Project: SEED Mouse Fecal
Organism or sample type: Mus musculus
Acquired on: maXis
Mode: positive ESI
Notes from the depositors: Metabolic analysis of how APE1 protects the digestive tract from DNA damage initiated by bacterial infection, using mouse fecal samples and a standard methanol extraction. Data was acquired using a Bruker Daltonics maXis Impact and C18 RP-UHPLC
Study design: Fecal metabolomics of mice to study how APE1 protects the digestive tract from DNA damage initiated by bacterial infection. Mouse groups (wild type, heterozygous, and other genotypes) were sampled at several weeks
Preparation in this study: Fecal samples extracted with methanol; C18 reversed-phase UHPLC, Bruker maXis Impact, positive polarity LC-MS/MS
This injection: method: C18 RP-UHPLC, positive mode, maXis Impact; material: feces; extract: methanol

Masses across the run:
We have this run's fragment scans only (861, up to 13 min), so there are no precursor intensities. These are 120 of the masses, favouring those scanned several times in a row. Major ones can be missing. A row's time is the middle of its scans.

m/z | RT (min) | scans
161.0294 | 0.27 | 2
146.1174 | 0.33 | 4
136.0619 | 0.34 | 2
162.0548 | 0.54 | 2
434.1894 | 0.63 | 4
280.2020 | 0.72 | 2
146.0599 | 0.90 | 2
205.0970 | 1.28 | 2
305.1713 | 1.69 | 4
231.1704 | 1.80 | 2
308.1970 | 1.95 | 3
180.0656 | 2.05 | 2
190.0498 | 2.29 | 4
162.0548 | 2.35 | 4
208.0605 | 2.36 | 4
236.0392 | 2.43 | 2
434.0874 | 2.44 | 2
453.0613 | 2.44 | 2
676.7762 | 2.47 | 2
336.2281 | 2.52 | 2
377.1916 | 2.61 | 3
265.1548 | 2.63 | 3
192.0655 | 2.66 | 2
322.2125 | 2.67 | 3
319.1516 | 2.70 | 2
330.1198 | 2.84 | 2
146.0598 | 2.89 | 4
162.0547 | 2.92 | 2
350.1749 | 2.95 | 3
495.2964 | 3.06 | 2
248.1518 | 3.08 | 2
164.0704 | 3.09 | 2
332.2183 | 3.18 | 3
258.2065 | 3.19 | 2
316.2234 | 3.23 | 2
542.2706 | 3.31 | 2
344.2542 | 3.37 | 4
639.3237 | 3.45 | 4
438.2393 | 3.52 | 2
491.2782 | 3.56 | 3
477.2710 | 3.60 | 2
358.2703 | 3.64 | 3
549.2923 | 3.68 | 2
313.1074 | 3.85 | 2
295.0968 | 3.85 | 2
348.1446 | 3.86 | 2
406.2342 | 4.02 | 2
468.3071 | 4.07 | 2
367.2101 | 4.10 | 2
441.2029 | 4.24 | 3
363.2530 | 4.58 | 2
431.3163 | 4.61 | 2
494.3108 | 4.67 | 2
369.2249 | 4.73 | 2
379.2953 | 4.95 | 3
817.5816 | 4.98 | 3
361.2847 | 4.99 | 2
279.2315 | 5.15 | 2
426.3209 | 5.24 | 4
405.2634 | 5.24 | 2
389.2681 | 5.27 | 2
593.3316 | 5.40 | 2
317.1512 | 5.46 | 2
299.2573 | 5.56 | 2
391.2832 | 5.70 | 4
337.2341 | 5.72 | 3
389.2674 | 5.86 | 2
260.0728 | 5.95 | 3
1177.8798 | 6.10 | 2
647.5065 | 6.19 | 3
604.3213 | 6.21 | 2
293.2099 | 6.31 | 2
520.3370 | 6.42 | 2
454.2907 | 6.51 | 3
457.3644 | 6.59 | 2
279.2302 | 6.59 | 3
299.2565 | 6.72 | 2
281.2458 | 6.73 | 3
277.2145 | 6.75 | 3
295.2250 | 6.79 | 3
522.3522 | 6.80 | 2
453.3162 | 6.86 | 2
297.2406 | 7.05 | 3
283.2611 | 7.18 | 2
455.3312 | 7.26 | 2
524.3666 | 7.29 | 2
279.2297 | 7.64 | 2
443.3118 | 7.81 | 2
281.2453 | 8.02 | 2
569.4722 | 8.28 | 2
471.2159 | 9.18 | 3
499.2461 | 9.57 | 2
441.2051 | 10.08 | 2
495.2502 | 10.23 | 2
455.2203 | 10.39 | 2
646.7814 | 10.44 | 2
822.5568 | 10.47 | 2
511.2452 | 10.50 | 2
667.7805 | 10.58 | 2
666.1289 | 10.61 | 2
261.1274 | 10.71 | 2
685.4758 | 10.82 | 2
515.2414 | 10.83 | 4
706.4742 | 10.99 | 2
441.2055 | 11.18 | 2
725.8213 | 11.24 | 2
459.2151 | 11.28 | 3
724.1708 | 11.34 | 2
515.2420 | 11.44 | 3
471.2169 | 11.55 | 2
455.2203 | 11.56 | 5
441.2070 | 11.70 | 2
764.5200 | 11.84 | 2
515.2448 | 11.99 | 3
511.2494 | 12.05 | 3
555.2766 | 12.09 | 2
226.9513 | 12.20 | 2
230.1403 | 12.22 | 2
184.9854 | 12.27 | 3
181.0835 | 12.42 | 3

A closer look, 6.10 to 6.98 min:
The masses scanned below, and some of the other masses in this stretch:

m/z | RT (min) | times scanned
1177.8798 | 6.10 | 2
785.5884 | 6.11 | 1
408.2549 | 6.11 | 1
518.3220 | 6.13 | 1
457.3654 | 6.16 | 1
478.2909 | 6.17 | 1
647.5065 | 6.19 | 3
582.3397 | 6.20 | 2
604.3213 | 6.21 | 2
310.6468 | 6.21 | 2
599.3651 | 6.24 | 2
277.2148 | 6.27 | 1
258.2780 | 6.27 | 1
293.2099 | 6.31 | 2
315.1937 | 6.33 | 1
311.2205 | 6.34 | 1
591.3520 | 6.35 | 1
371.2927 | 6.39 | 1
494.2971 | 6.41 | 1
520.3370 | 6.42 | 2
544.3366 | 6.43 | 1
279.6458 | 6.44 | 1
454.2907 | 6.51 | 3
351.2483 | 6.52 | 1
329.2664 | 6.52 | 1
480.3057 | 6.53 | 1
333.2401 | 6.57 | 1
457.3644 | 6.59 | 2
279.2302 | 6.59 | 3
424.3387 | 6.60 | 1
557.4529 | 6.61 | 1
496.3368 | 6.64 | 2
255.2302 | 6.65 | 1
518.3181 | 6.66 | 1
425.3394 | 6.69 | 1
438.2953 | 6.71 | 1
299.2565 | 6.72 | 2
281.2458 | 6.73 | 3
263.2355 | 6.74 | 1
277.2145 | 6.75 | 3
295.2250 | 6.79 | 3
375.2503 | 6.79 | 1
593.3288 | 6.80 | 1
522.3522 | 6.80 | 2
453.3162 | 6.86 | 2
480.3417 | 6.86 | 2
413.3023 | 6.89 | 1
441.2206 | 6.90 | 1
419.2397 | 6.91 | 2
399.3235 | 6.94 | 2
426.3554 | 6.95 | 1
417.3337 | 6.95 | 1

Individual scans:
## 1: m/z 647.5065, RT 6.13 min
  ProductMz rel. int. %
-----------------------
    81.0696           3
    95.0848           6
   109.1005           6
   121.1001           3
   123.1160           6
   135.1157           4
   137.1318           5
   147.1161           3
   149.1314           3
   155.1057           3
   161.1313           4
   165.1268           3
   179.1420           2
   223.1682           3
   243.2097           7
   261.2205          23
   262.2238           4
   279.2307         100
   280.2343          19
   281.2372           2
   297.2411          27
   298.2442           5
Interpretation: Ion formula probably C36H71O9+.

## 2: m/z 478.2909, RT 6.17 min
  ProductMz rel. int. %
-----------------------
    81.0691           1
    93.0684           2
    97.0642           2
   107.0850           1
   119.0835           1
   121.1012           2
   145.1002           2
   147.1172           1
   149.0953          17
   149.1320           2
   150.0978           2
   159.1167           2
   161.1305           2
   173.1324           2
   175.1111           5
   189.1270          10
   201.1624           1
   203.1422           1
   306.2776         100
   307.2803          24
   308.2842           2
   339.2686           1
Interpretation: [M+H]+ of C23H44NO7P; a weak lead is GP-NAE 18:2, CCCCCC=CCC=CCCCCCCCC(=O)NCCOP(=O)(O)OCC(O)CO or something close to it. Likely class: Glycerophospholipids.

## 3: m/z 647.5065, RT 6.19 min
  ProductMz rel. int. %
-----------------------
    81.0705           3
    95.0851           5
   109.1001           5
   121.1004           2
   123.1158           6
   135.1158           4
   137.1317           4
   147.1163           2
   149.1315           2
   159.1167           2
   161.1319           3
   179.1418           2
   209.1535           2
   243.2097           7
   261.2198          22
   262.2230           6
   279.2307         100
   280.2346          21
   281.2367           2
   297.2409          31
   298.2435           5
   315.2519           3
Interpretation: Ion formula probably C36H71O9+.

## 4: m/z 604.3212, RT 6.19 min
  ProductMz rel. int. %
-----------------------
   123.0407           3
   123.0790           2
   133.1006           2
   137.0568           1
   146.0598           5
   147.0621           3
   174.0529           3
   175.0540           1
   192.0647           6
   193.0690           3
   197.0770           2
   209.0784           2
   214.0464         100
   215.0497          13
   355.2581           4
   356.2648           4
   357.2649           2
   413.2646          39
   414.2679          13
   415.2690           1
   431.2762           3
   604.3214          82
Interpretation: Ion formula probably C34H47NNaO7+.
Structure candidates for C34H47NO7 [M+Na]+, most likely first:
CC(CCC(=O)O)C1CCC2C3C(O)CC4CC(OC(=O)CC5C(=O)Nc6ccccc65)CCC4(C)C3CC(O)C12C (in silico) (23%)
other (77%)

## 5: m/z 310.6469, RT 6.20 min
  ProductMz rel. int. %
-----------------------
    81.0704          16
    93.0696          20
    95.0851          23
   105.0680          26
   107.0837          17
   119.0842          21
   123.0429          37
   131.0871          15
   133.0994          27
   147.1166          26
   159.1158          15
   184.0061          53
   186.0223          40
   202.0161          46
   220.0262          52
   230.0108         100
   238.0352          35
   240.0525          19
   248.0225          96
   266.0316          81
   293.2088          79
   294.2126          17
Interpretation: Fragments with one fitting formula: 81.0704 C6H9+. Formula: undetermined. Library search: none.

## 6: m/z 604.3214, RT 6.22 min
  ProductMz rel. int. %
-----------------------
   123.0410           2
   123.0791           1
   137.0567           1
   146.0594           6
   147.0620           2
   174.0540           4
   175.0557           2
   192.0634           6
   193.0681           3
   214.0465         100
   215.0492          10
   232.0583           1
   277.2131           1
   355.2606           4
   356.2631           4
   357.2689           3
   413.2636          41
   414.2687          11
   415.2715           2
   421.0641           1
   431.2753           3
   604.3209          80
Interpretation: Ion formula probably C34H47NNaO7+.
Structure candidates for C34H47NO7 [M+Na]+, most likely first:
CC(CCC(=O)O)C1CCC2C3C(O)CC4CC(OC(=O)CC5C(=O)Nc6ccccc65)CCC4(C)C3CC(O)C12C (in silico) (23%)
other (77%)

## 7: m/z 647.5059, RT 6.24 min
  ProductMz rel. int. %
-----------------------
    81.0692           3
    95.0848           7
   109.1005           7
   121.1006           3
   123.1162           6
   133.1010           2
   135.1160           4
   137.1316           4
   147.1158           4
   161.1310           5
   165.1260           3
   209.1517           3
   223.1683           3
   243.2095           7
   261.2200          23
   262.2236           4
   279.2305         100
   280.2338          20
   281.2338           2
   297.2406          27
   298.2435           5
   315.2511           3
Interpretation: Ion formula probably C36H71O9+.

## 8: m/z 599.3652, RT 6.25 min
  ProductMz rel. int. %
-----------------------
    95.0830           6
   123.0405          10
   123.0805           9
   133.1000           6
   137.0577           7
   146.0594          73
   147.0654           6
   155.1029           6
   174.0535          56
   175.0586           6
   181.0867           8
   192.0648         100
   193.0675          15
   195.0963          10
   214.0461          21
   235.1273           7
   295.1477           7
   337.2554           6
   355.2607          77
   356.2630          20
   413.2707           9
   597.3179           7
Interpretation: C34H51N2O7+; most likely C34H47NO7 as [M+NH4]+. No structure assigned. Likely class: Steroids and steroid derivatives. A better scan would help confirm this.
Structure candidates for C34H47NO7 [M+NH4]+, most likely first:
CC(CCC(=O)O)C1CCC2C3C(O)CC4CC(OC(=O)CC5C(=O)Nc6ccccc65)CCC4(C)C3CC(O)C12C (in silico) (13%)
other (87%)

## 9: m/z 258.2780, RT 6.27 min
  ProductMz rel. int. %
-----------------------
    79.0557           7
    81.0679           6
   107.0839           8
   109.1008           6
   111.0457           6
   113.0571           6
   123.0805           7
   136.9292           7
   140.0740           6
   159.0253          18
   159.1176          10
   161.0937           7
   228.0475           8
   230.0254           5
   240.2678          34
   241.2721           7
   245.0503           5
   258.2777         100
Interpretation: Precursor loses H2O to 240.2678. Ion formula probably C16H36NO+.

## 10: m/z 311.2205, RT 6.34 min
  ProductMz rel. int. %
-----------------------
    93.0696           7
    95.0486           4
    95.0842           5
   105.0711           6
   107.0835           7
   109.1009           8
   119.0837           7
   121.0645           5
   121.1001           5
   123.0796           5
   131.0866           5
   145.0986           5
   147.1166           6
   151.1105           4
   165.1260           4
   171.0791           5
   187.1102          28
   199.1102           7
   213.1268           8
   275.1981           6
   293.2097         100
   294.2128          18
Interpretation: Precursor loses H2O to 293.2097. The ion is C18H31O4+. A better scan would help confirm this.

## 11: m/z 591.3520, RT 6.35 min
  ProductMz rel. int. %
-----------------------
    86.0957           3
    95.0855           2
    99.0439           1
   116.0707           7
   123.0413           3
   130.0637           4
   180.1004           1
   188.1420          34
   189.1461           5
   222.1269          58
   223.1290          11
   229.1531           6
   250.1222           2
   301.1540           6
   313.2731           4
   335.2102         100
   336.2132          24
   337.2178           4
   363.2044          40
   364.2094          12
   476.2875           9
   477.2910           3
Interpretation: Ion formula probably C34H47N4O5+.

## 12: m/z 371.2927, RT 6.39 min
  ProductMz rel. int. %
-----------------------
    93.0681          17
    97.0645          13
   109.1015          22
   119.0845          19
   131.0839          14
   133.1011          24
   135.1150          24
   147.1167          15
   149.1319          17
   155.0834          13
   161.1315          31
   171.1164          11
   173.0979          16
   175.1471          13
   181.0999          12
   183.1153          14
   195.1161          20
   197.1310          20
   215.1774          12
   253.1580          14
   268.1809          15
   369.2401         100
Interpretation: The ion is C25H39O2+. Likely class: Steroids and steroid derivatives. A better scan would help confirm this.
Structure candidates for C25H42O4 [M+H-2H2O]+, most likely first:
CC(CC(C)C1CCC2C3C(O)CC4CC(O)CCC4(C)C3CCC12C)C(=O)O (7%)
Homochenodeoxycholic acid, CC(CCCC(=O)O)C1CCC2C3C(O)CC4CC(O)CCC4(C)C3CCC12C (4%)
other (89%)

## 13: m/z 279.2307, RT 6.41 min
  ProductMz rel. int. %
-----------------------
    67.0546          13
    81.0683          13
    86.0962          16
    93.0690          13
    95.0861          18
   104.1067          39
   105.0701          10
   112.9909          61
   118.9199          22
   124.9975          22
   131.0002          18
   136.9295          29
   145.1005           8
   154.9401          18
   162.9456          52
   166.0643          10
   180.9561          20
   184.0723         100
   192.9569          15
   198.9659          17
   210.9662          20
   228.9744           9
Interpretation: Fragments with one fitting formula: 104.1067 C5H14NO+, 95.0861 C7H11+, 86.0962 C5H12N+, 67.0546 C5H7+. Formula: undetermined. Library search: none.

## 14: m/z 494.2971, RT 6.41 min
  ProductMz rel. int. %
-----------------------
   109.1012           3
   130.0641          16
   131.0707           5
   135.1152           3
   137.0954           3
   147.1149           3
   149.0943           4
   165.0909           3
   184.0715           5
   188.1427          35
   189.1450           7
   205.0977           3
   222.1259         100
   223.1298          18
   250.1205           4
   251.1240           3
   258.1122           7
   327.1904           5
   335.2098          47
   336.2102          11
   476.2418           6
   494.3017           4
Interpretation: C29H40N3O4+; most likely C29H39N3O4 as [M+H]+. No structure assigned. Likely class: Carboxylic acids and derivatives.

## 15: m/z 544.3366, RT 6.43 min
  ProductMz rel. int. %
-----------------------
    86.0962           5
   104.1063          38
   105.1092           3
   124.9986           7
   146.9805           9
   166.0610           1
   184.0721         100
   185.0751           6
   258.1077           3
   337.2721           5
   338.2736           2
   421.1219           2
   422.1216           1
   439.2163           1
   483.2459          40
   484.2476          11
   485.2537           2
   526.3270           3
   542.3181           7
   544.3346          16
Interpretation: Likely the lipid LPC 20:4 (C28H50NO7P, [M+H]+).

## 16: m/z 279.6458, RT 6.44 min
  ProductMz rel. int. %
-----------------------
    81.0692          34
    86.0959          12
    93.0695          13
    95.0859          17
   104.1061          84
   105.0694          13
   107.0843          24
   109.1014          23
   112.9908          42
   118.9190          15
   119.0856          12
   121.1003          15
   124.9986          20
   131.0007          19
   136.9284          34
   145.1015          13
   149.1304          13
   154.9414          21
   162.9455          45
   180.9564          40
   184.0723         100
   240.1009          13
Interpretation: Formula: undetermined. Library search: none.

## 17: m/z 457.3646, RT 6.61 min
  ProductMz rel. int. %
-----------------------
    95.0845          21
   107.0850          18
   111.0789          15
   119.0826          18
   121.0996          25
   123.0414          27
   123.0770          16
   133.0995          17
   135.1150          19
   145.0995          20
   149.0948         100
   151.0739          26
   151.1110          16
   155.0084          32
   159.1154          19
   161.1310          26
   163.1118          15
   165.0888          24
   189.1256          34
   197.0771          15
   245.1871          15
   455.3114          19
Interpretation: C30H49O3+; most likely C30H48O3 as [M+H]+. No structure assigned. Likely class: Prenol lipids.

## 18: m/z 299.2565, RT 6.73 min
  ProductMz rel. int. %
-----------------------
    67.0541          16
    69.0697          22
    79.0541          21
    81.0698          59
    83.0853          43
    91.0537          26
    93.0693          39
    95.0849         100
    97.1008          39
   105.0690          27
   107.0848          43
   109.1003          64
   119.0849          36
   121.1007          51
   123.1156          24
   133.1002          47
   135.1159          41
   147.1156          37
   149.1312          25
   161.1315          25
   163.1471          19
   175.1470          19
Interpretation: Tentatively the lipid FA 18:1;O (C18H34O3, [M+H]+).

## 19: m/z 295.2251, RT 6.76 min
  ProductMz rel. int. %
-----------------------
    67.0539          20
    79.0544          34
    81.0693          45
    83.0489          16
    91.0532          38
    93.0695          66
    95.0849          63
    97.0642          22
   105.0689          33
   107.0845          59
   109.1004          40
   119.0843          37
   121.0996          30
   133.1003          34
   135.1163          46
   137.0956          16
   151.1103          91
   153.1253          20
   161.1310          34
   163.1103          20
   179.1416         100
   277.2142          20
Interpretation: Precursor loses H2O to 277.2142. C18H31O3+; most likely C18H30O3 as [M+H]+. No structure assigned.

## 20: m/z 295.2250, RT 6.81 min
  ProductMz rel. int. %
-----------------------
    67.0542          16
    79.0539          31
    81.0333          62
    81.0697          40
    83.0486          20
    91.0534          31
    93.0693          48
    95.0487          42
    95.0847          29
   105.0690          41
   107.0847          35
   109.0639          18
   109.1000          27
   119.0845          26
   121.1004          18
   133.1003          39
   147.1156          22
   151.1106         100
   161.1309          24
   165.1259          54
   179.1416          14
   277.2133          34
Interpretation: Precursor loses H2O to 277.2133. Likely the lipid FA 18:3;O (C18H30O3, [M+H]+).

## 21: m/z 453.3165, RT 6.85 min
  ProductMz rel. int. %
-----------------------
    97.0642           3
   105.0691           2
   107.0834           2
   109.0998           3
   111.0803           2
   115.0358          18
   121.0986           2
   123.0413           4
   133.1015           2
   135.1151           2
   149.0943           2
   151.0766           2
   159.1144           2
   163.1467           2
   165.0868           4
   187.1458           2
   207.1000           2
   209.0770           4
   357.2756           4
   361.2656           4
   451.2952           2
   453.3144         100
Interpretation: Ion formula probably C24H46NaO6+. A better scan would help confirm this.
Structure candidates for C24H46O6 [M+Na]+, most likely first:
Sorbitan stearate, CCCCCCCCCCCCCCCCCC(=O)OCC(O)C1OCC(O)C1O (20%)
other (80%)

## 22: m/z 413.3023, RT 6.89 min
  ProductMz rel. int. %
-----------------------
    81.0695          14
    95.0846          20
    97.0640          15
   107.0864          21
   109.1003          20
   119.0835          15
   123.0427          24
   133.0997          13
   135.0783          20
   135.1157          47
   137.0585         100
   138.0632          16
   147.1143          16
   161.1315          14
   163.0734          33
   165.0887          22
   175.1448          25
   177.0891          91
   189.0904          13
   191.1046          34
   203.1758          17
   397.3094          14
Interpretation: The ion is C27H41O3+. Likely class: Prenol lipids.

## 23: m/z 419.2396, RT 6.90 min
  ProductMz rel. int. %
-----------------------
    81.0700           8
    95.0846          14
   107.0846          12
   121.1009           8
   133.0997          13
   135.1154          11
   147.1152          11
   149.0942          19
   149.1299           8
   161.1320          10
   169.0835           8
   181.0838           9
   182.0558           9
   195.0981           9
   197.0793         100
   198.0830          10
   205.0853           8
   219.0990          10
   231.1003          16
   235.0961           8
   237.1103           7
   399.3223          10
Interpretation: The ion is C24H35O6+. Likely class: Prenol lipids.

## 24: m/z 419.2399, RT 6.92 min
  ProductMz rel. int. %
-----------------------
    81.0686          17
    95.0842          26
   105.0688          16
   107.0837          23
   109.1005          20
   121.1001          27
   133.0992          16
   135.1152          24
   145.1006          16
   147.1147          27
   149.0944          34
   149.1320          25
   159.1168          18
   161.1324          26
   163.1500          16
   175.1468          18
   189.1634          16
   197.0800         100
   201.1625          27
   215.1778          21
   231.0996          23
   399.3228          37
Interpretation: The ion is C24H35O6+. A better scan would help confirm this.

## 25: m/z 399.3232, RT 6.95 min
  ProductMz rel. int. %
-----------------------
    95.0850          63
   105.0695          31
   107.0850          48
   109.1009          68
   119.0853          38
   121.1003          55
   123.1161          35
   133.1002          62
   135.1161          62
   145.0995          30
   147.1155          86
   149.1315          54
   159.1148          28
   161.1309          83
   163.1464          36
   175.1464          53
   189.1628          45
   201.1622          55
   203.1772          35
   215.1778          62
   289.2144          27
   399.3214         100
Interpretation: The ion is C27H43O2+. Likely class: Steroids and steroid derivatives.

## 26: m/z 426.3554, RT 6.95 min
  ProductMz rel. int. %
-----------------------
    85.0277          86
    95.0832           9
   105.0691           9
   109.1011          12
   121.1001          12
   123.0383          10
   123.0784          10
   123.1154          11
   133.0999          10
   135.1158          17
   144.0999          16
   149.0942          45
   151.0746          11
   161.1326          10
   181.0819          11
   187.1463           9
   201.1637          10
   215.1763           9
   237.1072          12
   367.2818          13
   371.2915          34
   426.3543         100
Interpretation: Fragments are those of a acylcarnitine. Mass fits CAR 18:1, C25H47NO4, as [M+H]+.

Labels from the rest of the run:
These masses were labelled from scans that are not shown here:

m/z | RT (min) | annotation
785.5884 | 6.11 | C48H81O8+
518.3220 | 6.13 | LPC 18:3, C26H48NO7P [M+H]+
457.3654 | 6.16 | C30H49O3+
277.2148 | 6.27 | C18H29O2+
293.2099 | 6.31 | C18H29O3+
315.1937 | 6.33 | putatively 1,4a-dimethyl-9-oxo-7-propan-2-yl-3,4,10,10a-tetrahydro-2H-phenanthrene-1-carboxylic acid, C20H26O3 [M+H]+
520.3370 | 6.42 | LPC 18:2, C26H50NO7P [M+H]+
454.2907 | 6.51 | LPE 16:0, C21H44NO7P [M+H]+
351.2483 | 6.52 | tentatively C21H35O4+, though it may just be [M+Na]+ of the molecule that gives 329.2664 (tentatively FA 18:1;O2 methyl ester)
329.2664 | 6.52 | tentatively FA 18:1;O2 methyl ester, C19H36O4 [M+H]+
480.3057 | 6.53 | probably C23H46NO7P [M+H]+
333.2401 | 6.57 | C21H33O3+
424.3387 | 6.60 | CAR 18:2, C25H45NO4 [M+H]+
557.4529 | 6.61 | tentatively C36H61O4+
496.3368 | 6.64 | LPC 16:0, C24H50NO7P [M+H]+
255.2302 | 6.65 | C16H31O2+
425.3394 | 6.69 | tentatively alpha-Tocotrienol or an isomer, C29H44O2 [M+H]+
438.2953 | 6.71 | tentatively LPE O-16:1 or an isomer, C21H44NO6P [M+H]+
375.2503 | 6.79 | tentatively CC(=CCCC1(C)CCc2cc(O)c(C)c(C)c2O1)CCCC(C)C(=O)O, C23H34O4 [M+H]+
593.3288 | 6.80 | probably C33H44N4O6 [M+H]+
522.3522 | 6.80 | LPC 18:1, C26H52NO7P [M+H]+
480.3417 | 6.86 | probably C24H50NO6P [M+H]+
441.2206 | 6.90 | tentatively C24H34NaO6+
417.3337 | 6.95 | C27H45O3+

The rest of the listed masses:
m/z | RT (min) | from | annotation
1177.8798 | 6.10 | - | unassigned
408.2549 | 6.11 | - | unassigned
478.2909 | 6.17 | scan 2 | tentatively GP-NAE 18:2 or an isomer, C23H44NO7P [M+H]+
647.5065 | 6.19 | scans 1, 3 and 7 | tentatively C36H71O9+
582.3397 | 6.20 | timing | probably [M+H]+ of the molecule that gives 599.3651 (C34H47NO7)
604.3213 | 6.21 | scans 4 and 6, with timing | probably [M+Na]+ of the molecule that gives 599.3651 (C34H47NO7)
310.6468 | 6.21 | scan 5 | unassigned
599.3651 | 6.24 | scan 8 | probably C34H47NO7 [M+NH4]+
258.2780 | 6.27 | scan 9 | tentatively C16H36NO+
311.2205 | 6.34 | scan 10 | probably C18H31O4+
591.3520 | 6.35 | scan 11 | tentatively C34H47N4O5+
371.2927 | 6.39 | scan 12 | probably C25H39O2+
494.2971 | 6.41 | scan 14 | probably C29H39N3O4 [M+H]+
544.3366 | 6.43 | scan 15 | likely LPC 20:4, C28H50NO7P [M+H]+
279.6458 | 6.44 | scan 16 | unassigned
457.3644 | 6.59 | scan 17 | probably C30H48O3 [M+H]+
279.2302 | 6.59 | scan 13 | unassigned
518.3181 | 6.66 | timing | probably [M+Na]+ of the molecule that gives 496.3368 (LPC 16:0)
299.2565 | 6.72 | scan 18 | tentatively FA 18:1;O, C18H34O3 [M+H]+
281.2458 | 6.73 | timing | probably [M+H-H2O]+ of the molecule that gives 299.2565 (tentatively FA 18:1;O)
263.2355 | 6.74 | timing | probably [M+H-2H2O]+ of the molecule that gives 299.2565 (tentatively FA 18:1;O)
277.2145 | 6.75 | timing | probably [M+H-H2O]+ of the molecule that gives 295.2250 (likely FA 18:3;O)
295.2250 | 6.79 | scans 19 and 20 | likely FA 18:3;O, C18H30O3 [M+H]+
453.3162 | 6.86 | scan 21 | tentatively C24H46NaO6+
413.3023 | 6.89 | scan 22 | C27H41O3+
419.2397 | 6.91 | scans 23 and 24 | C24H35O6+
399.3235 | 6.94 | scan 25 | C27H43O2+
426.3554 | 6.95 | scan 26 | CAR 18:1, C25H47NO4 [M+H]+

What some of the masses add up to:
- At 6.24 min, 3 masses probably come from one molecule, C34H47NO7: 599.3651 [M+NH4]+, 582.3397 [M+H]+ and 604.3213 [M+Na]+.
- At 6.64 min, 2 masses probably come from one molecule, LPC 16:0 (C24H50NO7P): 496.3368 [M+H]+ and 518.3181 [M+Na]+.
- At 6.72 min, 3 masses probably come from one molecule, tentatively FA 18:1;O (C18H34O3): 299.2565 [M+H]+, 281.2458 [M+H-H2O]+ and 263.2355 [M+H-2H2O]+.
- At 6.79 min, 2 masses probably come from one molecule, likely FA 18:3;O (C18H30O3): 295.2250 [M+H]+ and 277.2145 [M+H-H2O]+.